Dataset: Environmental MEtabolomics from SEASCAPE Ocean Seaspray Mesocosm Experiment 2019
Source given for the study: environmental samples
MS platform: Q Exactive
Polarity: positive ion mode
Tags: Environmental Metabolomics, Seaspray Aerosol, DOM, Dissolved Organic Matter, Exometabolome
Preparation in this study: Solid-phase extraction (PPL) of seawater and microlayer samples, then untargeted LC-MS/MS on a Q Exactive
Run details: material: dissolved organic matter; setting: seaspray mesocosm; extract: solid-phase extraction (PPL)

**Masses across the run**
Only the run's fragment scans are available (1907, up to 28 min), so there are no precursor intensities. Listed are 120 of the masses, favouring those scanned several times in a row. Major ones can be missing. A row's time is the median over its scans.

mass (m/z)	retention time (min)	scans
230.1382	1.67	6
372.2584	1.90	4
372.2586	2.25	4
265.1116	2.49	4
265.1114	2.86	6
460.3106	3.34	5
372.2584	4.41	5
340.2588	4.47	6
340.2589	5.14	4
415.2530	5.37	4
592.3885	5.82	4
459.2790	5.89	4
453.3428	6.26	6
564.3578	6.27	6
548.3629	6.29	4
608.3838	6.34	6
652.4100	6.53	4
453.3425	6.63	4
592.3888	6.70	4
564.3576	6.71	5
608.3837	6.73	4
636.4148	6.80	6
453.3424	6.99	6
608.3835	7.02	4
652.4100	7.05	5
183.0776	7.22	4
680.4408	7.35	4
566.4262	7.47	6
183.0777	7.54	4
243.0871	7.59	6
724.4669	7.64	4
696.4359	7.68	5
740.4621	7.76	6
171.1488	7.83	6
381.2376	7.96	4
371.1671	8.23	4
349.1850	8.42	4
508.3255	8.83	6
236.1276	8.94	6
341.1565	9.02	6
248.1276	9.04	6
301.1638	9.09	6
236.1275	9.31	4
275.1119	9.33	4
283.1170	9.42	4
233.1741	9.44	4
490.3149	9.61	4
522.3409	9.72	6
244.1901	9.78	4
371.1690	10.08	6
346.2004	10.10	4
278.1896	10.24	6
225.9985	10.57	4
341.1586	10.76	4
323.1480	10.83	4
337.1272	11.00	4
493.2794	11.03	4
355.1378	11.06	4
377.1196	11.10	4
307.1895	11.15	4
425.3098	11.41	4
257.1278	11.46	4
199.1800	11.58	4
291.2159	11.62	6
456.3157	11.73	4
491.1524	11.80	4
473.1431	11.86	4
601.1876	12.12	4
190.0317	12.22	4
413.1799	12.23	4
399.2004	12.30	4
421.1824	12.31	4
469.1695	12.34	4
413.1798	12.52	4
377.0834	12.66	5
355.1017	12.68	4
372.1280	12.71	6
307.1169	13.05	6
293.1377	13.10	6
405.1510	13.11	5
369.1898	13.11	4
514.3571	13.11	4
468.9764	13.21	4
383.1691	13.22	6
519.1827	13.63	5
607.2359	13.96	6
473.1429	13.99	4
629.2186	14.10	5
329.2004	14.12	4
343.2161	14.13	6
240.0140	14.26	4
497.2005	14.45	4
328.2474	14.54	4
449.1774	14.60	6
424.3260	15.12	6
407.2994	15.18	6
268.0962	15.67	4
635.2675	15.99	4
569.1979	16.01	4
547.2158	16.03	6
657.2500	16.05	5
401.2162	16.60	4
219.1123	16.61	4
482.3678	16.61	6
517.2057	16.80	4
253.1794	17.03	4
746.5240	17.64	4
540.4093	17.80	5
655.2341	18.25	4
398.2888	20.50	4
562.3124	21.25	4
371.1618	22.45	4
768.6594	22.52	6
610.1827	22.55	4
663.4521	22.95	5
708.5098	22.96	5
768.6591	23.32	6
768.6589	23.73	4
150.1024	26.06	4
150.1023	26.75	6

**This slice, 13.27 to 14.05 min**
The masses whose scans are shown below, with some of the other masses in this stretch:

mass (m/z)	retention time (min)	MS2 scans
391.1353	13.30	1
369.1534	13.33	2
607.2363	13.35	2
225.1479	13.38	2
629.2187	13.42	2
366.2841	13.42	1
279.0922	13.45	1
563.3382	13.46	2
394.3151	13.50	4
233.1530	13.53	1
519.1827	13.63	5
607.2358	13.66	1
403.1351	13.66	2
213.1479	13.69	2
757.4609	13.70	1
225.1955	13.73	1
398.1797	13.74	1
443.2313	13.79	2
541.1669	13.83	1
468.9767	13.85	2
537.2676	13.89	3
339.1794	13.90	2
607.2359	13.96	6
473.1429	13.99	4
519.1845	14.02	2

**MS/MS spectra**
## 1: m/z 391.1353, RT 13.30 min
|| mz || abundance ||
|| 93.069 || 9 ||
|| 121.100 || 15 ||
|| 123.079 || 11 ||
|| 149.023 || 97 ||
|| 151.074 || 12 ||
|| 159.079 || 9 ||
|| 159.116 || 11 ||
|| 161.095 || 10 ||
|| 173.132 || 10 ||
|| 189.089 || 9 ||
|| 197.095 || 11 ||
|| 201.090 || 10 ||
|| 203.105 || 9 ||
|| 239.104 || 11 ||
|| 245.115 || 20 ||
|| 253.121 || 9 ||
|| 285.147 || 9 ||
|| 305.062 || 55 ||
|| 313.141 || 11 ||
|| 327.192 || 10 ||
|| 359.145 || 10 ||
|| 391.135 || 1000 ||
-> Fragments: 305.062 C13H14NaO7+, 149.023 C8H5O3+, 121.100 C9H13+. Ion formula probably C18H24NaO8+. Estimated probability 0.81.

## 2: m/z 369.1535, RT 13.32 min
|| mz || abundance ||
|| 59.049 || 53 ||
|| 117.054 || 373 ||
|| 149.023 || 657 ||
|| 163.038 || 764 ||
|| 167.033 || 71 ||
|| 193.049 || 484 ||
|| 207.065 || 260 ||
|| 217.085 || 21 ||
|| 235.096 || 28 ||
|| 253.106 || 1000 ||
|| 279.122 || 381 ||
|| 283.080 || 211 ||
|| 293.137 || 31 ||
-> Fragment formulas: 253.106 C13H17O5+, 193.049 C10H9O4+, 163.038 C9H7O3+, 149.023 C8H5O3+. Ion C18H25O8+, likely [M+H]+ of C18H24O8; structure open. Estimated probability 0.92. Likely class: Benzene and substituted derivatives.

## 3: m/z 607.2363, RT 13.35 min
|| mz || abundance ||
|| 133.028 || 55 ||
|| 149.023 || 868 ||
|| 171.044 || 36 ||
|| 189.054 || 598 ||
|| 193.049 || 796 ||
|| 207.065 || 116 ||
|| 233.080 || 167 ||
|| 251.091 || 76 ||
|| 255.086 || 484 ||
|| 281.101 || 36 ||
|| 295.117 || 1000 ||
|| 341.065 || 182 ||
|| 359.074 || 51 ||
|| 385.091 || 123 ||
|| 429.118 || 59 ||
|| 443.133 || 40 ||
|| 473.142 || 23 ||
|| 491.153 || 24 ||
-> Ion formula probably C28H40NaO13+. A better scan would help confirm this. Estimated probability 0.67.

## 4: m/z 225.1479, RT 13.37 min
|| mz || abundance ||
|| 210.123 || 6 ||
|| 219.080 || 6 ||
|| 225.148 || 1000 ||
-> Ion formula probably C13H21O3+. A better scan would help confirm this.

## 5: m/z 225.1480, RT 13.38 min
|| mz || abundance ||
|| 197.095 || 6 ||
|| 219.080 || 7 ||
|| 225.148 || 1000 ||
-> Ion formula probably C13H21O3+. A better scan would help confirm this.

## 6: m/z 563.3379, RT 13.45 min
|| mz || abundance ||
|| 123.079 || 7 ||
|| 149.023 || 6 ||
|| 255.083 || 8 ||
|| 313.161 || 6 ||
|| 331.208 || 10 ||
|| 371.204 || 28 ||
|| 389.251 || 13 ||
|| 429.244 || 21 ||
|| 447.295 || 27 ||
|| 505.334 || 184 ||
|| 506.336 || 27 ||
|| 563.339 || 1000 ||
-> Assigned product ions: 505.334 C24H50NaO9+, 447.295 C23H43O8+, 429.244 C20H38NaO8+, 371.204 C17H32NaO7+. Ion C26H52NaO11+, likely [M+Na]+ of C26H52O11; structure open. Estimated probability 0.80.
Candidates for C26H52O11 [M+Na]+, with the chance of each: CC(O)COC(C)COC(C)COC(C)COC(C)COC(C)COC(C)COC(C)COCC(=O)O (in silico), p=9%; CC(CO)OCC(C)OCC(C)OCC(C)OCC(C)OCC(C)OCC(C)OCC(C)OCC(=O)O (in silico), p=6%; not listed, p=85%

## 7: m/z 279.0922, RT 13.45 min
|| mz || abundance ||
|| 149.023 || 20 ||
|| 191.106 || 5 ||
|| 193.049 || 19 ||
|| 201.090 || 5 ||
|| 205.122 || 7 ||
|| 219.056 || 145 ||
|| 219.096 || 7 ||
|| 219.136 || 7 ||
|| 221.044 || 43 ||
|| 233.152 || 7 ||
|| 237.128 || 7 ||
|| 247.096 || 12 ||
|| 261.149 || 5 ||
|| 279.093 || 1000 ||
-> Ion formula C18H16OP+; adduct and structure open.

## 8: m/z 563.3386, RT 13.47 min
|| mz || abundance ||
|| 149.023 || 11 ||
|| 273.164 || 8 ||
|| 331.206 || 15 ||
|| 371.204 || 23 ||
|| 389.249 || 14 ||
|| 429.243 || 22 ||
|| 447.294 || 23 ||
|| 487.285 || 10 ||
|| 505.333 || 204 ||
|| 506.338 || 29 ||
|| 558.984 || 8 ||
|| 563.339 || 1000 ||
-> Ion C26H52NaO11+, likely [M+Na]+ of C26H52O11; structure open. Estimated probability 0.81.
Candidates for C26H52O11 [M+Na]+, with the chance of each: CC(O)COC(C)COC(C)COC(C)COC(C)COC(C)COC(C)COC(C)COCC(=O)O (in silico), p=9%; CC(CO)OCC(C)OCC(C)OCC(C)OCC(C)OCC(C)OCC(C)OCC(C)OCC(=O)O (in silico), p=6%; not listed, p=85%

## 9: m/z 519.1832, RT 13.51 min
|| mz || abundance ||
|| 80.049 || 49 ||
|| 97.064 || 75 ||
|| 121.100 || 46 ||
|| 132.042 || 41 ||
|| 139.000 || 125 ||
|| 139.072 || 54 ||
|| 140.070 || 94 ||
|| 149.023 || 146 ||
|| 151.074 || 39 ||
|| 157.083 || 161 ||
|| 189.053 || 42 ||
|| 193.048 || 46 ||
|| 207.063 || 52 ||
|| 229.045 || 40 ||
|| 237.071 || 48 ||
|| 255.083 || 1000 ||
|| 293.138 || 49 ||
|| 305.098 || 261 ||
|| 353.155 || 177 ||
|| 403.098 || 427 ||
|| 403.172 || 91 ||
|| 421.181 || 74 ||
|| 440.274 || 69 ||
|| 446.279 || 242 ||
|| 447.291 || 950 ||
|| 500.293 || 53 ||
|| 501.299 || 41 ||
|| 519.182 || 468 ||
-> Ion C24H32NaO11+, likely [M+Na]+ of C24H32O11; structure open. Estimated probability 0.87. Likely class: Carboxylic acids and derivatives. A better scan would help confirm this.

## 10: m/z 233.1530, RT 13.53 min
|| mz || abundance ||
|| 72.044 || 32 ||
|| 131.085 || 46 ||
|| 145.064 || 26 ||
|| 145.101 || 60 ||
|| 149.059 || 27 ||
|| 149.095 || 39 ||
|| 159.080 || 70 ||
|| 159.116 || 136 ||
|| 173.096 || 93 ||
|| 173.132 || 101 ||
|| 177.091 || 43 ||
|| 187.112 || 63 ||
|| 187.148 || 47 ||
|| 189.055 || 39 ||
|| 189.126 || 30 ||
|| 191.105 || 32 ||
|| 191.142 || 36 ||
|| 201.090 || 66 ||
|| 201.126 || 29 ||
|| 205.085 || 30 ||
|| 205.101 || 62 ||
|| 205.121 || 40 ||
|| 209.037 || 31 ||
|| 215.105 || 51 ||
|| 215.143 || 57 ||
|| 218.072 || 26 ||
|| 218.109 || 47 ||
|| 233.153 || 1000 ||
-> Ion formula C15H21O2+; adduct and structure open. Estimated probability 1.00.

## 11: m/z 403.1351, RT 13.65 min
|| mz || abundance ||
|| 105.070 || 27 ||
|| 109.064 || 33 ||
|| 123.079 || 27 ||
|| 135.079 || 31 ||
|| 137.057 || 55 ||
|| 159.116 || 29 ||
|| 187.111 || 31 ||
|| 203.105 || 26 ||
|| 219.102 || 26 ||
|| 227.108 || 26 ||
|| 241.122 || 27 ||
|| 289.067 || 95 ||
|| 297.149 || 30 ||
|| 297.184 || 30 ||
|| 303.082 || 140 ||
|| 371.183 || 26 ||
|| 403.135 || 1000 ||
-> Ion formula probably C19H24NaO8+. Estimated probability 0.88.

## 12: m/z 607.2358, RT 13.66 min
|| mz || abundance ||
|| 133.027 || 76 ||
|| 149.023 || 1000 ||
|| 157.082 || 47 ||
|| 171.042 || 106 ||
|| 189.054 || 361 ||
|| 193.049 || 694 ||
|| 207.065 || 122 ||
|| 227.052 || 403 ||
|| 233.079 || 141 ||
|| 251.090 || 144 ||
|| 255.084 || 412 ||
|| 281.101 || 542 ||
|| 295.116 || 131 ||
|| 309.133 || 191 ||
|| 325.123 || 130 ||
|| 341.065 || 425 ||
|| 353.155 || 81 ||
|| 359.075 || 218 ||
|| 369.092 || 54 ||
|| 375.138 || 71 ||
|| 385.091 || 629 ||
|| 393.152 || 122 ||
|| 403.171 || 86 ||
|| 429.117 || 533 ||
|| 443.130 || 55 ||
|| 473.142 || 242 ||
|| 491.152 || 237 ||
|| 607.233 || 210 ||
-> Assigned ions: 281.101 C14H17O6+, 193.049 C10H9O4+, 149.023 C8H5O3+. Ion C28H40NaO13+, likely [M+Na]+ of C28H40O13; structure open. Estimated probability 0.77.

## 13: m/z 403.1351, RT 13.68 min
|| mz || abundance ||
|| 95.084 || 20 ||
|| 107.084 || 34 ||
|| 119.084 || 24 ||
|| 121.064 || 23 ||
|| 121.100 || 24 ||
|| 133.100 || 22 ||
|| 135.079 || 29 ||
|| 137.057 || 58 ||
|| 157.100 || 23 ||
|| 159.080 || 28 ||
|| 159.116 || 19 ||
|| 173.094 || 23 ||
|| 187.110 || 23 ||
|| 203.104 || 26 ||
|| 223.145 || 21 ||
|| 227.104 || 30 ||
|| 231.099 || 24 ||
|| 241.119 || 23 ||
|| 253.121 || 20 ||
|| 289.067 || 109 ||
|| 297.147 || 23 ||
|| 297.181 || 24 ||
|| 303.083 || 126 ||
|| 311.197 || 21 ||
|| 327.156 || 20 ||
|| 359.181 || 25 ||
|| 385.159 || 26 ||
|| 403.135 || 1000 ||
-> Neutral losses: C6H8O6 to 227.104. Ion formula probably C19H24NaO8+. Estimated probability 0.89.
Candidates for C19H24O8 [M+Na]+, with the chance of each: 3,15-Diacetyldeoxynivalenol, CC(=O)OCC12C(C=C(C)C(=O)C1O)OC1C(OC(C)=O)CC2(C)C12CO2, p=6%; 8-Oxodiacetoxyscirpenol, CC(=O)OCC12CC(=O)C(C)=CC1OC1C(O)C(OC(C)=O)C2(C)C12CO2, p=6%; not listed, p=88%

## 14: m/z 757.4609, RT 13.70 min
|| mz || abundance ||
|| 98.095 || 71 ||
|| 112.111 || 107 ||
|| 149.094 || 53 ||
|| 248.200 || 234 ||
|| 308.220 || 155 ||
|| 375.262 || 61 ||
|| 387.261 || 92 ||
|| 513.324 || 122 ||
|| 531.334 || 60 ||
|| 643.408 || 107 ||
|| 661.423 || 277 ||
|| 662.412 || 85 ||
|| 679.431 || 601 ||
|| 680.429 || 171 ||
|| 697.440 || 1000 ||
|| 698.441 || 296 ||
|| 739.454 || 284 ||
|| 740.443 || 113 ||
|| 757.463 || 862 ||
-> Neutral losses: C2H4O2 to 697.440. Ion formula probably C42H65N2O10+. A better scan would help confirm this. Estimated probability 0.86.

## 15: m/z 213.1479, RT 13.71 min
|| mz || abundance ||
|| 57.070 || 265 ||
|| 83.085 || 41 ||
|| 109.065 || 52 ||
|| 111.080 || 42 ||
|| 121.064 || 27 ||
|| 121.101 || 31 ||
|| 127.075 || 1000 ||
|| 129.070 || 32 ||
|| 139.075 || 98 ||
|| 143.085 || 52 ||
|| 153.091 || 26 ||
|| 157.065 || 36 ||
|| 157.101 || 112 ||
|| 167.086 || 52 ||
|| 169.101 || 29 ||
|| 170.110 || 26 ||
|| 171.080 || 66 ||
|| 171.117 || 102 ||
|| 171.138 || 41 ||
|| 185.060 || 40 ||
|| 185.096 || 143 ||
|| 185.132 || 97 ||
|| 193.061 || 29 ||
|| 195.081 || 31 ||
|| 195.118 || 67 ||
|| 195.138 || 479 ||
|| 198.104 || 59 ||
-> Ion C12H21O3+, likely [M+H]+ of C12H20O3; structure open. Estimated probability 0.94.

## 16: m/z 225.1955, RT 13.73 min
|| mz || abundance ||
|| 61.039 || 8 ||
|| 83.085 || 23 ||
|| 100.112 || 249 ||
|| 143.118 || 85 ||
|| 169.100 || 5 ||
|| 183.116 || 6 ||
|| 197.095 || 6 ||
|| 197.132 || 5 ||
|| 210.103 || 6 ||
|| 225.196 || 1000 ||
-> Likely Dicyclohexylurea, O=C(NC1CCCCC1)NC1CCCCC1 (C13H24N2O, [M+H]+). Estimated probability 0.85. Likely class: Organic carbonic acids and derivatives.
Candidates for C13H24N2O [M+H]+, with the chance of each: Dicyclohexylurea, O=C(NC1CCCCC1)NC1CCCCC1, p=85%; not listed, p=15%

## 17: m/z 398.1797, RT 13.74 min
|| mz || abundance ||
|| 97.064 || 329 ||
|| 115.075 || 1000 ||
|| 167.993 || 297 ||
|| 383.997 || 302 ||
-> Fragments: 115.075 C6H11O2+, 97.064 C6H9O+. Ion formula probably C19H28NO8+. Estimated probability 0.79.

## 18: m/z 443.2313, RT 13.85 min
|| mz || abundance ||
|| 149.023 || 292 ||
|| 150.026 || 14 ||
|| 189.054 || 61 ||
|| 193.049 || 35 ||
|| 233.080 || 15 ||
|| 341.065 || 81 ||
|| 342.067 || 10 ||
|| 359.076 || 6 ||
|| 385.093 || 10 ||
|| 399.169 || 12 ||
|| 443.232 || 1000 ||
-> Fragments: 399.169 C25H23N2O3+, 189.054 C11H9O3+, 149.023 C8H5O3+. Ion formula C28H31N2O3+; adduct and structure open. Estimated probability 0.98. Likely class: Benzopyrans.

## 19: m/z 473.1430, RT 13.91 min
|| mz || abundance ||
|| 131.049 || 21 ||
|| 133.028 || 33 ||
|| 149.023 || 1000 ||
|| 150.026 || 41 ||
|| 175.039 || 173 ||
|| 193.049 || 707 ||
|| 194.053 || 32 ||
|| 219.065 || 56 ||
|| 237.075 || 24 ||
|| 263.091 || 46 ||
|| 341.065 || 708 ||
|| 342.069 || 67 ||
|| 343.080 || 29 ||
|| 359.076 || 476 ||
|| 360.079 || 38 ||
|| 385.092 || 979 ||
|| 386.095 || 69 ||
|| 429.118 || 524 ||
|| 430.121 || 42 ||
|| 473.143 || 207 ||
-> Peaks explained: 385.092 C20H17O8+, 341.065 C18H13O7+, 149.023 C8H5O3+. [M+H]+ of C24H24O10; a weak lead is O=C1OCCOCCOC(=O)c2cccc(c2)C(=O)OCCOCCOC(=O)c2cccc1c2 or something close to it. Estimated probability 0.52. Likely class: Carboxylic acids and derivatives.

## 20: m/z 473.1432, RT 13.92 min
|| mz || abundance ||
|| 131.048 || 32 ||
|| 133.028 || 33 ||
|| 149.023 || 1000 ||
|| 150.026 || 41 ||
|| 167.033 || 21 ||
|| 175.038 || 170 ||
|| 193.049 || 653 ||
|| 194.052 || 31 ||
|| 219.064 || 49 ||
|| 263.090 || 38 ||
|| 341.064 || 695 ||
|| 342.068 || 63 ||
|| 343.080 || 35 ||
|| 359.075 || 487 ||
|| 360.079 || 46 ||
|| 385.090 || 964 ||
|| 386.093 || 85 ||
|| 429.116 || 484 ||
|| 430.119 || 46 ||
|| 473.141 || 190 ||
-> [M+H]+ of C24H24O10; a weak lead is O=C1OCCOCCOC(=O)c2cccc(c2)C(=O)OCCOCCOC(=O)c2cccc1c2 or something close to it. Estimated probability 0.52. Likely class: Carboxylic acids and derivatives.

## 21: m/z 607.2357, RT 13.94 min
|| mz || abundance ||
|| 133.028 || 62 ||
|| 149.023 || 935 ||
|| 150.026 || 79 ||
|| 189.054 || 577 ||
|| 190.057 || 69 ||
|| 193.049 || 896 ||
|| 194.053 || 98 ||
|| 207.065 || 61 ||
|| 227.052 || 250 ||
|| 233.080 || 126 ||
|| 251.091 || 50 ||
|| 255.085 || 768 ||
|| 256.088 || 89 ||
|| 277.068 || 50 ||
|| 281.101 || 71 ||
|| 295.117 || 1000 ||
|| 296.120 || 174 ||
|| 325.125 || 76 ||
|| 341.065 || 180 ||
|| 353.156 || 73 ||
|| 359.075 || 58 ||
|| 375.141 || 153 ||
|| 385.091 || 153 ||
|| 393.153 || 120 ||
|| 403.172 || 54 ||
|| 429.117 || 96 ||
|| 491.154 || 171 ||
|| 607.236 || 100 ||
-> Ion formula probably C28H40NaO13+. A better scan would help confirm this. Estimated probability 0.71.

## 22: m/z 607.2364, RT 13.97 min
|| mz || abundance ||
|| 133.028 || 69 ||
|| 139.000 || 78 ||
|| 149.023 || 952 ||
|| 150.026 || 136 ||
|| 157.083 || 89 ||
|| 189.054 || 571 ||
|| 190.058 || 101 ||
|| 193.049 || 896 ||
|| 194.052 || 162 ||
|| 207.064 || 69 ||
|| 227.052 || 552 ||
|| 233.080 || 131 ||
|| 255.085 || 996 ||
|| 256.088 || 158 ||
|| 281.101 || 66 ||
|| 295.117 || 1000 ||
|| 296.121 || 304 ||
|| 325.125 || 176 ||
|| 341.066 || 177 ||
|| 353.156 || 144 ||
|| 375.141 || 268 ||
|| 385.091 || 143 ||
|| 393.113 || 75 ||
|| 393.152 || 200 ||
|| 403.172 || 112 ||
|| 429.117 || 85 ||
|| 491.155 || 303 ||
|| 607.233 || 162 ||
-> Ion formula probably C28H40NaO13+. A better scan would help confirm this. Estimated probability 0.69.

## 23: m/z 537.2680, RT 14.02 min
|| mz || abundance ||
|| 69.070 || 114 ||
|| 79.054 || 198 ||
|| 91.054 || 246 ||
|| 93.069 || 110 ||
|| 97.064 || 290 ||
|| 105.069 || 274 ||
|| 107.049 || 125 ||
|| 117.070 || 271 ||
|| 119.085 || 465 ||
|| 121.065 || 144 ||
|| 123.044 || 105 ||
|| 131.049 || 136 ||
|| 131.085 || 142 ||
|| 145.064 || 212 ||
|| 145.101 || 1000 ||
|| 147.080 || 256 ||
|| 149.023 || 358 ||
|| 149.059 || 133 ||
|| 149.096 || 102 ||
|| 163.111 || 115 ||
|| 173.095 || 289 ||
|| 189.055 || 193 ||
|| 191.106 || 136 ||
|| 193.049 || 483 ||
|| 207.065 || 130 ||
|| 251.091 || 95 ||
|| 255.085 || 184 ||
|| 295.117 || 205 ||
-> Ion formula C28H41O10+; adduct and structure open. Estimated probability 0.97.

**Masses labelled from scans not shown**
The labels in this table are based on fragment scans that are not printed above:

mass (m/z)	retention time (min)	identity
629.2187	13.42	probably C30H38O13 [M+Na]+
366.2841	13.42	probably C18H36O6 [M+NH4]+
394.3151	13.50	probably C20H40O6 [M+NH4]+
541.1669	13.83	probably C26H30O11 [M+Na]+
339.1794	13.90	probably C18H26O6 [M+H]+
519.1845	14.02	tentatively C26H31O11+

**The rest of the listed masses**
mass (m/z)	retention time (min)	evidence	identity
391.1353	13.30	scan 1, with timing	probably [M+Na]+ of the molecule that gives 369.1534 (C18H24O8)
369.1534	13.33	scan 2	probably C18H24O8 [M+H]+
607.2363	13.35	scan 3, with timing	tentatively C28H40NaO13+, though it may just be [M+H]+ of the molecule that gives 629.2187 (C30H38O13)
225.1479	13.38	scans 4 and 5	tentatively C13H21O3+
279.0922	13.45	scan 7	probably C18H16OP+
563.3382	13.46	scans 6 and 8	probably C26H52O11 [M+Na]+
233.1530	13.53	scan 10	C15H21O2+
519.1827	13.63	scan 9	probably C24H32O11 [M+Na]+
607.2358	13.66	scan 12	probably C28H40O13 [M+Na]+
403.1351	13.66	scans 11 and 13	tentatively C19H24NaO8+
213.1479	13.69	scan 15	probably C12H20O3 [M+H]+
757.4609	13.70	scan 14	tentatively C42H65N2O10+
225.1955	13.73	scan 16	likely Dicyclohexylurea, C13H24N2O [M+H]+, usually a lab contaminant
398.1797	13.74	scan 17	tentatively C19H28NO8+
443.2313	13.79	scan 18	C28H31N2O3+
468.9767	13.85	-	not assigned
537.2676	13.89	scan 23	C28H41O10+
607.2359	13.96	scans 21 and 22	tentatively C28H40NaO13+
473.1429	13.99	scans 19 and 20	tentatively O=C1OCCOCCOC(=O)c2cccc(c2)C(=O)OCCOCCOC(=O)c2cccc1c2 or an isomer, C24H24O10 [M+H]+, usually a lab contaminant

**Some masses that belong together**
- At 13.33 min, 2 masses probably come from one molecule, C18H24O8: 369.1534 [M+H]+ and 391.1353 [M+Na]+.